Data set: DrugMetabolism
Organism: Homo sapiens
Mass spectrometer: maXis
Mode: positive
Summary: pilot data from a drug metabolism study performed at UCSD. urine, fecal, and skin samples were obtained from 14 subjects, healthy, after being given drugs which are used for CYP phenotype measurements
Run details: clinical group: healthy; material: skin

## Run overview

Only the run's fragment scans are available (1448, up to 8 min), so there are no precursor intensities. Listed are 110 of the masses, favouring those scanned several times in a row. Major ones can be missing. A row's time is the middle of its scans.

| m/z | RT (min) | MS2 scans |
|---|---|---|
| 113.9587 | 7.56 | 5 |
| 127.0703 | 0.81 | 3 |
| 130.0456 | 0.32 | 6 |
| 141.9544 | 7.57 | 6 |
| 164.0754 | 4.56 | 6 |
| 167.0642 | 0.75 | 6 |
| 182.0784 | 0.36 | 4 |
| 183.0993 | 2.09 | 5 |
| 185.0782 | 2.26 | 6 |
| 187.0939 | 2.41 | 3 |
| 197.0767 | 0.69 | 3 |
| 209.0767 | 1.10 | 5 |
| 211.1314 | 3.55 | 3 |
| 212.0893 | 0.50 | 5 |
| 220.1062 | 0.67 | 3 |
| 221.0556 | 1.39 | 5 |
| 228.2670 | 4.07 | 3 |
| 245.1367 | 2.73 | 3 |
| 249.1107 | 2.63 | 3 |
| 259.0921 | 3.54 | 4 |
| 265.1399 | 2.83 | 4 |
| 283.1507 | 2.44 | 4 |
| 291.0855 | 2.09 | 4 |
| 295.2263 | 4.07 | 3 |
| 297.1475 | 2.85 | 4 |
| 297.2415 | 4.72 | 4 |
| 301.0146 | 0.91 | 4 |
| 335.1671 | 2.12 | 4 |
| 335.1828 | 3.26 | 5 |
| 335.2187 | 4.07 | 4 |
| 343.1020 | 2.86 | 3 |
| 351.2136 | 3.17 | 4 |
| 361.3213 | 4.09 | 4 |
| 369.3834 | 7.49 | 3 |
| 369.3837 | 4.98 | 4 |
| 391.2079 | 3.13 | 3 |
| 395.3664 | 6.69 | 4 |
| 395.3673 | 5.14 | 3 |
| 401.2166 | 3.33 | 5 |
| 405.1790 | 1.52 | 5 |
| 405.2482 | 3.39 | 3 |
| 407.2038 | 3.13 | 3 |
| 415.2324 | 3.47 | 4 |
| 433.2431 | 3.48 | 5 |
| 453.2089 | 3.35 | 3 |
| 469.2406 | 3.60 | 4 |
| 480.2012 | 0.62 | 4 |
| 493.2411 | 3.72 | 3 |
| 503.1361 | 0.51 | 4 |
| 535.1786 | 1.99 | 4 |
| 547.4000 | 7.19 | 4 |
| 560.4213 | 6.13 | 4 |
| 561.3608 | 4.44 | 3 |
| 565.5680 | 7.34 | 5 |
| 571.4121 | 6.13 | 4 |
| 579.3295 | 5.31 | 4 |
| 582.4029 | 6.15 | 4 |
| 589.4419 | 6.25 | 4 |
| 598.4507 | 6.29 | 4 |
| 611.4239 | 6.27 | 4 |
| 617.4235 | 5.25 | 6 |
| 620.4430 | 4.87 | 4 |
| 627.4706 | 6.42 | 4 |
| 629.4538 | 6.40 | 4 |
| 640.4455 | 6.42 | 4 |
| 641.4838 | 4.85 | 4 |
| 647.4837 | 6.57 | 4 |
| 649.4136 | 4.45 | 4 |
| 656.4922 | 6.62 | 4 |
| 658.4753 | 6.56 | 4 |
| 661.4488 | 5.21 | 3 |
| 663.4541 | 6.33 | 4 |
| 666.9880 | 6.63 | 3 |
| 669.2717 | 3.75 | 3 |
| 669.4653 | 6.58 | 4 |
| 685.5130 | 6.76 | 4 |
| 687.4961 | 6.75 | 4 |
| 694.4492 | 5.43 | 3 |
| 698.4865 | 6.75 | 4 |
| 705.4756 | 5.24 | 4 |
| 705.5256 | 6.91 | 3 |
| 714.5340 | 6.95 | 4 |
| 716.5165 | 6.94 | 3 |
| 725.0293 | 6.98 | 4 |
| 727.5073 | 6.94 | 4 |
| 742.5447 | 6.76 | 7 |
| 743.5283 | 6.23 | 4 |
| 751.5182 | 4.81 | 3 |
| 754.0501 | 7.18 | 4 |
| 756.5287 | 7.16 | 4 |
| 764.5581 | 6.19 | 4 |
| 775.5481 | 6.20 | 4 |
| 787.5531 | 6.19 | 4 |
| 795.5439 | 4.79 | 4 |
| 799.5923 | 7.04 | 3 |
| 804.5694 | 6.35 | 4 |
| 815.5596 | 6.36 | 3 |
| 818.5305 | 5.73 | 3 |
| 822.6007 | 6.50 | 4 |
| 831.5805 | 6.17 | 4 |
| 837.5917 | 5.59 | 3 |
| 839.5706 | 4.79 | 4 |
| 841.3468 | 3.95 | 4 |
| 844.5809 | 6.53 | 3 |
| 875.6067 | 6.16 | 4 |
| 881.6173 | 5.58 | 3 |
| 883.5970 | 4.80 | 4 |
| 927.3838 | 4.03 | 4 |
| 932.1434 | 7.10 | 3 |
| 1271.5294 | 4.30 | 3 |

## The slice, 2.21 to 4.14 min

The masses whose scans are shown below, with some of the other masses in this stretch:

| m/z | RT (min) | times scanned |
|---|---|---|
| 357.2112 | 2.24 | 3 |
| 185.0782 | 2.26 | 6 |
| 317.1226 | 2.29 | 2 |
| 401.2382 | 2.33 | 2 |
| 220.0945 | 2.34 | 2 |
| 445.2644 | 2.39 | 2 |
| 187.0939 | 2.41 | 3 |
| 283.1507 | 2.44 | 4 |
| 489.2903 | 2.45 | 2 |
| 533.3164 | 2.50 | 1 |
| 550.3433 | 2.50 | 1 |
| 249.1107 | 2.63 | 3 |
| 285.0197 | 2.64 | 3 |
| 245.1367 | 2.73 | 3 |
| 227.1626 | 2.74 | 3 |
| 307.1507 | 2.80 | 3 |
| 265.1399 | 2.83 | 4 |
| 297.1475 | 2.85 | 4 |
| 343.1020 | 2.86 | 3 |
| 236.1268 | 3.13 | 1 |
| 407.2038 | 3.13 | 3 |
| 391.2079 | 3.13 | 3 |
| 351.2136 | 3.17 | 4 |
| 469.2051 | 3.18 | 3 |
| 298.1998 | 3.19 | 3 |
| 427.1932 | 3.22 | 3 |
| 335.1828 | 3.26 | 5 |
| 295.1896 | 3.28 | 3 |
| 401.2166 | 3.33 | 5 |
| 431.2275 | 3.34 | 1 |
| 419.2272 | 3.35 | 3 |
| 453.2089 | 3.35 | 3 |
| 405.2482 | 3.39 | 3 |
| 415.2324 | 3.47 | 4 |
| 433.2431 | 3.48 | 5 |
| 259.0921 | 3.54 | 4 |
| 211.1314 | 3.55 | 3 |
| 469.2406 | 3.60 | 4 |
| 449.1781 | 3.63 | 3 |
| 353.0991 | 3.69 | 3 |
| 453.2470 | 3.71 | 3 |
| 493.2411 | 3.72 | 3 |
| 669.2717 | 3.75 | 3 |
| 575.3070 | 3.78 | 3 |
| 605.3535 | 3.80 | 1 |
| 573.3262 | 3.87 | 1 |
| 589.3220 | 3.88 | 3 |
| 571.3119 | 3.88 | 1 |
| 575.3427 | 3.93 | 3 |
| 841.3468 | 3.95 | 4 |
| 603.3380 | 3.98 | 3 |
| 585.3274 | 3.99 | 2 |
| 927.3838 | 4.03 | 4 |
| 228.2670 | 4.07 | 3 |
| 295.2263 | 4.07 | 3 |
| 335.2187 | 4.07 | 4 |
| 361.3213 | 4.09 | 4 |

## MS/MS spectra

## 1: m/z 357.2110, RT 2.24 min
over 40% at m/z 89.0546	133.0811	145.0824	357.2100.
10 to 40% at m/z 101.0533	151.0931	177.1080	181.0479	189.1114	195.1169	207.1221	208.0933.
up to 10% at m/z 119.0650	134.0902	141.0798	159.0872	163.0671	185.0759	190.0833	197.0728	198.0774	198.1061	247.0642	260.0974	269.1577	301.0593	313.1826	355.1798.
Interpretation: Composition C15H33O9+; not identified further. This ion alone may not settle the call. Much of the strong signal is not assigned to this ion.

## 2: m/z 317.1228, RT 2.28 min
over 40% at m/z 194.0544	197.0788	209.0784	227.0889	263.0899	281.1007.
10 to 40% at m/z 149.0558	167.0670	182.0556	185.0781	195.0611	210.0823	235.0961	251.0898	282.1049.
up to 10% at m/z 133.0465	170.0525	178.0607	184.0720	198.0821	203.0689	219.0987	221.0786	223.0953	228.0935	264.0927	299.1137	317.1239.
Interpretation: C14H21O8+; most likely C14H20O8 as [M+H]+. No structure assigned.
Peaks: 185.0781: C9H13O4+ | 197.0788: C10H13O4+ | 203.0689: C12H11O3+ | 209.0784: C11H13O4+ | 219.0987: C13H15O3+ | 221.0786: C12H13O4+ | 223.0953: C12H15O4+ | 227.0889: C11H15O5+ | 235.0961: C13H15O4+ | 251.0898: C13H15O5+ | 263.0899: C14H15O5+ | 281.1007: C14H17O6+ | 299.1137: C14H19O7+ | 317.1239: C14H21O8+ (precursor)

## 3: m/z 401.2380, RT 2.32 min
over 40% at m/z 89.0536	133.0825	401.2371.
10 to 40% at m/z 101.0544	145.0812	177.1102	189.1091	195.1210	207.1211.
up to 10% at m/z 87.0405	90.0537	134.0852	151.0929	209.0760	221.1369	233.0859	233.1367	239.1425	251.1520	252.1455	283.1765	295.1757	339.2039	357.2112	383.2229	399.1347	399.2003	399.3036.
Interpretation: Best ion formula, uncertain: C17H37O10+. This scan alone may not settle the call. Much of the strong signal is not assigned to this ion.

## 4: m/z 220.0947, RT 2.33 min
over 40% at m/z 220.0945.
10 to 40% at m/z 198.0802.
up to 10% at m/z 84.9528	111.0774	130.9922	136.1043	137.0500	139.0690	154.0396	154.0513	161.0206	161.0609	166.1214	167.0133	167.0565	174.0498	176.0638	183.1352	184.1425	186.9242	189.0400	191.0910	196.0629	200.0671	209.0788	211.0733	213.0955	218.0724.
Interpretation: Best ion formula, uncertain: C10H15NNaO3+. This ion alone may not settle the call.

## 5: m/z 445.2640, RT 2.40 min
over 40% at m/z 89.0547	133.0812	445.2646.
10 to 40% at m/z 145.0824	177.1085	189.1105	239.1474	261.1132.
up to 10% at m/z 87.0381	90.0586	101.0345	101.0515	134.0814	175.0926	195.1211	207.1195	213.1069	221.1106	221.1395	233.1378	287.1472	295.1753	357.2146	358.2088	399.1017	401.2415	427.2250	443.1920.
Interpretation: Composition C19H41O11+; not identified further. This scan alone may not settle the call. Much of the strong signal is not assigned to this ion.

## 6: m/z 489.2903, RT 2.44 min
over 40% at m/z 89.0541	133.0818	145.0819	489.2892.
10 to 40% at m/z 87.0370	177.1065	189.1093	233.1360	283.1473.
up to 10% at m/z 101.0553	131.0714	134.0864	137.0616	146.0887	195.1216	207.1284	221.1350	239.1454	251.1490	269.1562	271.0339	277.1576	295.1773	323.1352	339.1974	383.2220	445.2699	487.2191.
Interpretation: Composition C21H45O12+; not identified further. This scan alone may not settle the call. Much of the strong signal is not assigned to this ion.

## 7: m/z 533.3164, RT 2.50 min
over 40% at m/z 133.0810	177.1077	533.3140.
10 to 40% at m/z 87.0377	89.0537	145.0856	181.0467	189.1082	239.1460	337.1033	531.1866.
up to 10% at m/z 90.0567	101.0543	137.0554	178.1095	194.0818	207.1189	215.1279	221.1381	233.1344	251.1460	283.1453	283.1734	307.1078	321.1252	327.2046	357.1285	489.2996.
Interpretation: Composition C23H49O13+; not identified further. This scan alone may not settle the call. Much of the strong signal is not assigned to this ion.

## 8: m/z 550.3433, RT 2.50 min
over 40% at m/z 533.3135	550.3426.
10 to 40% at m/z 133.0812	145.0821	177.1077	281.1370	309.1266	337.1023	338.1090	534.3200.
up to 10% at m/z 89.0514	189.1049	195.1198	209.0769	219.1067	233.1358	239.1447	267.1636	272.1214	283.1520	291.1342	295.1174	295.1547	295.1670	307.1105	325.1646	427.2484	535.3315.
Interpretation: Composition C23H52NO13+; not identified further. This scan alone may not settle the call.

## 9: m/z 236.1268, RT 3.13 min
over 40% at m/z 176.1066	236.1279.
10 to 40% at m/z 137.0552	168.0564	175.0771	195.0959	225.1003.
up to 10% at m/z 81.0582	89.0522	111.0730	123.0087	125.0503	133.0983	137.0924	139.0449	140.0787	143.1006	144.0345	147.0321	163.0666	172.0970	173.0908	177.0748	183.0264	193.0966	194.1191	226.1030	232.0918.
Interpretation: Best ion formula, uncertain: C13H18NO3+. This scan alone may not settle the call.

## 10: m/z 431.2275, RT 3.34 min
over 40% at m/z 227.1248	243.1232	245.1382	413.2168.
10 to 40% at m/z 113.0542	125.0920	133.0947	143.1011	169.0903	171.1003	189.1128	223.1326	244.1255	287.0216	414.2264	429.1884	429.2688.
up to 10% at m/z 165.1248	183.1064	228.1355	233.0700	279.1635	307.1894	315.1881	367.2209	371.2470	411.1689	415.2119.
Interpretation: Neutral losses: H2O to 413.2168. Formula: undetermined. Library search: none.

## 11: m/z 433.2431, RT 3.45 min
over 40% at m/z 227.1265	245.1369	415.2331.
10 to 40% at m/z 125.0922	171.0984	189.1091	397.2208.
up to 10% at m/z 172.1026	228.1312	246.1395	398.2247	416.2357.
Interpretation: Best ion formula, uncertain: C21H37O9+.
Peaks: 227.1265: C12H19O4+ | 245.1369: C12H21O5+ | 397.2208: C21H33O7+ | 415.2331: C21H35O8+

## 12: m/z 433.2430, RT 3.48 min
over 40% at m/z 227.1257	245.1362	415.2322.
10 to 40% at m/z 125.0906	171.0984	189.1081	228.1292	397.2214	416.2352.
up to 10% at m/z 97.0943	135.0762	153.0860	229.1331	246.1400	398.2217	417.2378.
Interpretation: Best ion formula, uncertain: C21H37O9+.
Peaks: 227.1257: C12H19O4+ | 245.1362: C12H21O5+ | 397.2214: C21H33O7+ | 415.2322: C21H35O8+

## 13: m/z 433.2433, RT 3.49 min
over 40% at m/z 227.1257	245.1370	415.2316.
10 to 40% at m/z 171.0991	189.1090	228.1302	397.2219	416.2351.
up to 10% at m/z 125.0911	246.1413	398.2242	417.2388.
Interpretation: Best ion formula, uncertain: C21H37O9+.
Peaks: 171.0991: C9H15O3+ | 227.1257: C12H19O4+ | 245.1370: C12H21O5+ | 397.2219: C21H33O7+ | 415.2316: C21H35O8+

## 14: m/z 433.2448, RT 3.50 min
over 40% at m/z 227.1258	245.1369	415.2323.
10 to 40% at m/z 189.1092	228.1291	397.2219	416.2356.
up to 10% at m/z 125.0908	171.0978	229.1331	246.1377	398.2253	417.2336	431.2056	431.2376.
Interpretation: Best ion formula, uncertain: C21H37O9+.
Peaks: 227.1258: C12H19O4+ | 245.1369: C12H21O5+ | 397.2219: C21H33O7+ | 415.2323: C21H35O8+

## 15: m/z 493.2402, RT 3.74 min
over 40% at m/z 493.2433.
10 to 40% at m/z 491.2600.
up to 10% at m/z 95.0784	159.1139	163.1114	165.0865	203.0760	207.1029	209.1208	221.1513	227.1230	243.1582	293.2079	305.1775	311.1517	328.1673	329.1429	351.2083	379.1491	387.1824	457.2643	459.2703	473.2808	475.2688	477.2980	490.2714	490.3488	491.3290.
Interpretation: Neutral losses: HCl to 457.2643. Formula: undetermined. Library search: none.

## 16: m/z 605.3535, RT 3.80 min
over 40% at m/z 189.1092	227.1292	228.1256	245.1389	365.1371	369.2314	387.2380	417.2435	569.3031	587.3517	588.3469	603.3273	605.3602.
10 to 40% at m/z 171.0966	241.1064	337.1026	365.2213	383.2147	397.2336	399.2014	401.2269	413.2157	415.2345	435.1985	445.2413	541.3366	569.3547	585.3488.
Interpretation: Neutral losses: HF to 585.3488, CH2O2 + H2O to 541.3366. Formula: undetermined. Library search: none.

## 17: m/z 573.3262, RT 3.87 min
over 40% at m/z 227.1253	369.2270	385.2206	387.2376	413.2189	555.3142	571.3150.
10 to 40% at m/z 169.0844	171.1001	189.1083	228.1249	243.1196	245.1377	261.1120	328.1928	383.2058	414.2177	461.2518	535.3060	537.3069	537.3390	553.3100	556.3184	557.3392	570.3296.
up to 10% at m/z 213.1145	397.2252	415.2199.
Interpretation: Neutral losses: H2O to 555.3142, 2 H2O to 537.3069. Formula candidates: C30H45N4O7+, score 0.12. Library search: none.

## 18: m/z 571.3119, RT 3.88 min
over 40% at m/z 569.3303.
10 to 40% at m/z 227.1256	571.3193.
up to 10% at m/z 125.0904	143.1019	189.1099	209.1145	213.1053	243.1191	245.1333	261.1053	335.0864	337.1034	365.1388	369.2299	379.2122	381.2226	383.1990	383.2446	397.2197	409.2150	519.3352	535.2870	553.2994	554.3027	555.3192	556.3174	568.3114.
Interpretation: Composition C29H47O11+; not identified further. This ion alone may not settle the call. Much of the strong signal is not assigned to this ion.

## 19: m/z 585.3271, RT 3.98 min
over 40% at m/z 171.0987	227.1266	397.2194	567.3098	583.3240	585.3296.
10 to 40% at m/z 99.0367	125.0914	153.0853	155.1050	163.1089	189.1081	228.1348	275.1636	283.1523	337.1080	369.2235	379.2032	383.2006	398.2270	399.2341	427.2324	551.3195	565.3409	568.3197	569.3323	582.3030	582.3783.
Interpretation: Best ion formula, uncertain: C30H49O11+.
Peaks: 155.1050: C9H15O2+ | 227.1266: C12H19O4+ | 275.1636: C17H23O3+ | 283.1523: C15H23O5+ | 337.1080: C13H21O10+ | 369.2235: C20H33O6+ | 383.2006: C20H31O7+ | 397.2194: C21H33O7+ | 399.2341: C21H35O7+ | 427.2324: C22H35O8+ | 567.3098: C30H47O10+

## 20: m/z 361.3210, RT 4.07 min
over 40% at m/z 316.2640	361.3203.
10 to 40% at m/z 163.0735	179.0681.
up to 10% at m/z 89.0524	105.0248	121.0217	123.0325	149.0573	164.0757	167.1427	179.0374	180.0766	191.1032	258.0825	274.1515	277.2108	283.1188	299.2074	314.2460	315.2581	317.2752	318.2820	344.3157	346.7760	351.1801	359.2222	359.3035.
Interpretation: Composition C23H41N2O+; not identified further.
Peaks: 316.2640: C21H34NO+ | 361.3203: C23H41N2O+ (precursor)

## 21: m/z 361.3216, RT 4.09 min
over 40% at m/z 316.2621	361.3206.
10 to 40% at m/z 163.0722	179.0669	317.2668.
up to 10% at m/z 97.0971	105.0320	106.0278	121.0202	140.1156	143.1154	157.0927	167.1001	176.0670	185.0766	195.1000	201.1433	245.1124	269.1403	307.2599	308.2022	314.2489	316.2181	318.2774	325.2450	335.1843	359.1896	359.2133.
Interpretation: Composition C23H41N2O+; not identified further.
Peaks: 105.0320: C7H5O+ | 316.2621: C21H34NO+ | 361.3206: C23H41N2O+ (precursor)

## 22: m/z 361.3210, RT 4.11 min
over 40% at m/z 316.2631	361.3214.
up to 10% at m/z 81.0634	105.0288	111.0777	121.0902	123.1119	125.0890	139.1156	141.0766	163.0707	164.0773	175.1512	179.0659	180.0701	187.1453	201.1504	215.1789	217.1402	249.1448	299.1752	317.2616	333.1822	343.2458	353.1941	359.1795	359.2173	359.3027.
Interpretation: Composition C23H41N2O+; not identified further. This scan alone may not settle the call.
Peaks: 316.2631: C21H34NO+ | 361.3214: C23H41N2O+ (precursor)

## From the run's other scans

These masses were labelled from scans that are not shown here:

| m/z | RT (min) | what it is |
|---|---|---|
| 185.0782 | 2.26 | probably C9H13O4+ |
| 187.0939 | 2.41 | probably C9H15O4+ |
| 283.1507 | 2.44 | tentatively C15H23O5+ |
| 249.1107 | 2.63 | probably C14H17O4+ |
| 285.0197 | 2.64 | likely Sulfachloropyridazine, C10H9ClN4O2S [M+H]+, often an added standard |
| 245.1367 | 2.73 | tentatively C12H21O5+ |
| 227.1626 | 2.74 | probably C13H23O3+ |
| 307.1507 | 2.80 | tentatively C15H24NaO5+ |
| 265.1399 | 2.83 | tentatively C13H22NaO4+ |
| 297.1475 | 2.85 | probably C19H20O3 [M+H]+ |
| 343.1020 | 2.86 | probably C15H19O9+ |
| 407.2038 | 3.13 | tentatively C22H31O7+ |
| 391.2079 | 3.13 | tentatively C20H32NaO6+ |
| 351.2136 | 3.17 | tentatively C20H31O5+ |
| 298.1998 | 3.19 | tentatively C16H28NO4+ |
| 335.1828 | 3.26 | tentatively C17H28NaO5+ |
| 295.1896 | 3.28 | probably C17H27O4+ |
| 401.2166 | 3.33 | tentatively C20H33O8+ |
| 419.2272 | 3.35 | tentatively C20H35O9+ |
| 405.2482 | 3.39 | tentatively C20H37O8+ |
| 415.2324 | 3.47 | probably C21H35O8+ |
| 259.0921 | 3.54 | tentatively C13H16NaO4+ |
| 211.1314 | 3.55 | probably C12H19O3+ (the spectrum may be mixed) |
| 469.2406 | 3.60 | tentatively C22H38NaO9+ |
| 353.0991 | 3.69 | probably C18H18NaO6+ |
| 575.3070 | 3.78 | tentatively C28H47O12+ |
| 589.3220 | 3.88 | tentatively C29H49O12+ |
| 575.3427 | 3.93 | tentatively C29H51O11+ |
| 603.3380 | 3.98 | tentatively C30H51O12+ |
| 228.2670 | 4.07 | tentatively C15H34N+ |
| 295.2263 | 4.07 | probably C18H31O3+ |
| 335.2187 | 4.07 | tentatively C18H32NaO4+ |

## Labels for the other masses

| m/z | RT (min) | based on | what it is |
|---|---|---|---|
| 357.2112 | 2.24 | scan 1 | probably C15H33O9+ (the spectrum may be mixed), in a PEG-type series, so probably a contaminant |
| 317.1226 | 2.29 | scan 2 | probably C14H20O8 [M+H]+ |
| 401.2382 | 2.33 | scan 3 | tentatively C17H37O10+ (the spectrum may be mixed), in a PEG-type series, so probably a contaminant |
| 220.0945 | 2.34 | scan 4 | tentatively C10H15NNaO3+ |
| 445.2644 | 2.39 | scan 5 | probably C19H41O11+ (the spectrum may be mixed), in a PEG-type series, so probably a contaminant |
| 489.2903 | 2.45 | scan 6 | probably C21H45O12+ (the spectrum may be mixed), in a PEG-type series, so probably a contaminant |
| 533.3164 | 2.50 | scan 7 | probably C23H49O13+ (the spectrum may be mixed), in a PEG-type series, so probably a contaminant |
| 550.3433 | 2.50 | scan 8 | probably C23H52NO13+ |
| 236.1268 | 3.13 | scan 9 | tentatively C13H18NO3+ |
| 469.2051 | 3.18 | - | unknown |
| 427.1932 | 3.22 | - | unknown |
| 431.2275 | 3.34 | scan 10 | unknown |
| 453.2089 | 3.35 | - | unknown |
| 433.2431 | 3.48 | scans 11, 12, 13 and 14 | tentatively C21H37O9+ |
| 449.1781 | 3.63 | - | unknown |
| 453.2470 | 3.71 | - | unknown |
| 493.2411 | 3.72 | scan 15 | unknown |
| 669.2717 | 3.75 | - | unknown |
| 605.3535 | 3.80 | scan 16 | unknown |
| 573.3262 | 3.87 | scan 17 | unknown |
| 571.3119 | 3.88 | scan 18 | probably C29H47O11+ (the spectrum may be mixed) |
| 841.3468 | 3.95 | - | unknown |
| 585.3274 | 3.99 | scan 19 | tentatively C30H49O11+ |
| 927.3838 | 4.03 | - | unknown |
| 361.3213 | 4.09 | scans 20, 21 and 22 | C23H41N2O+ |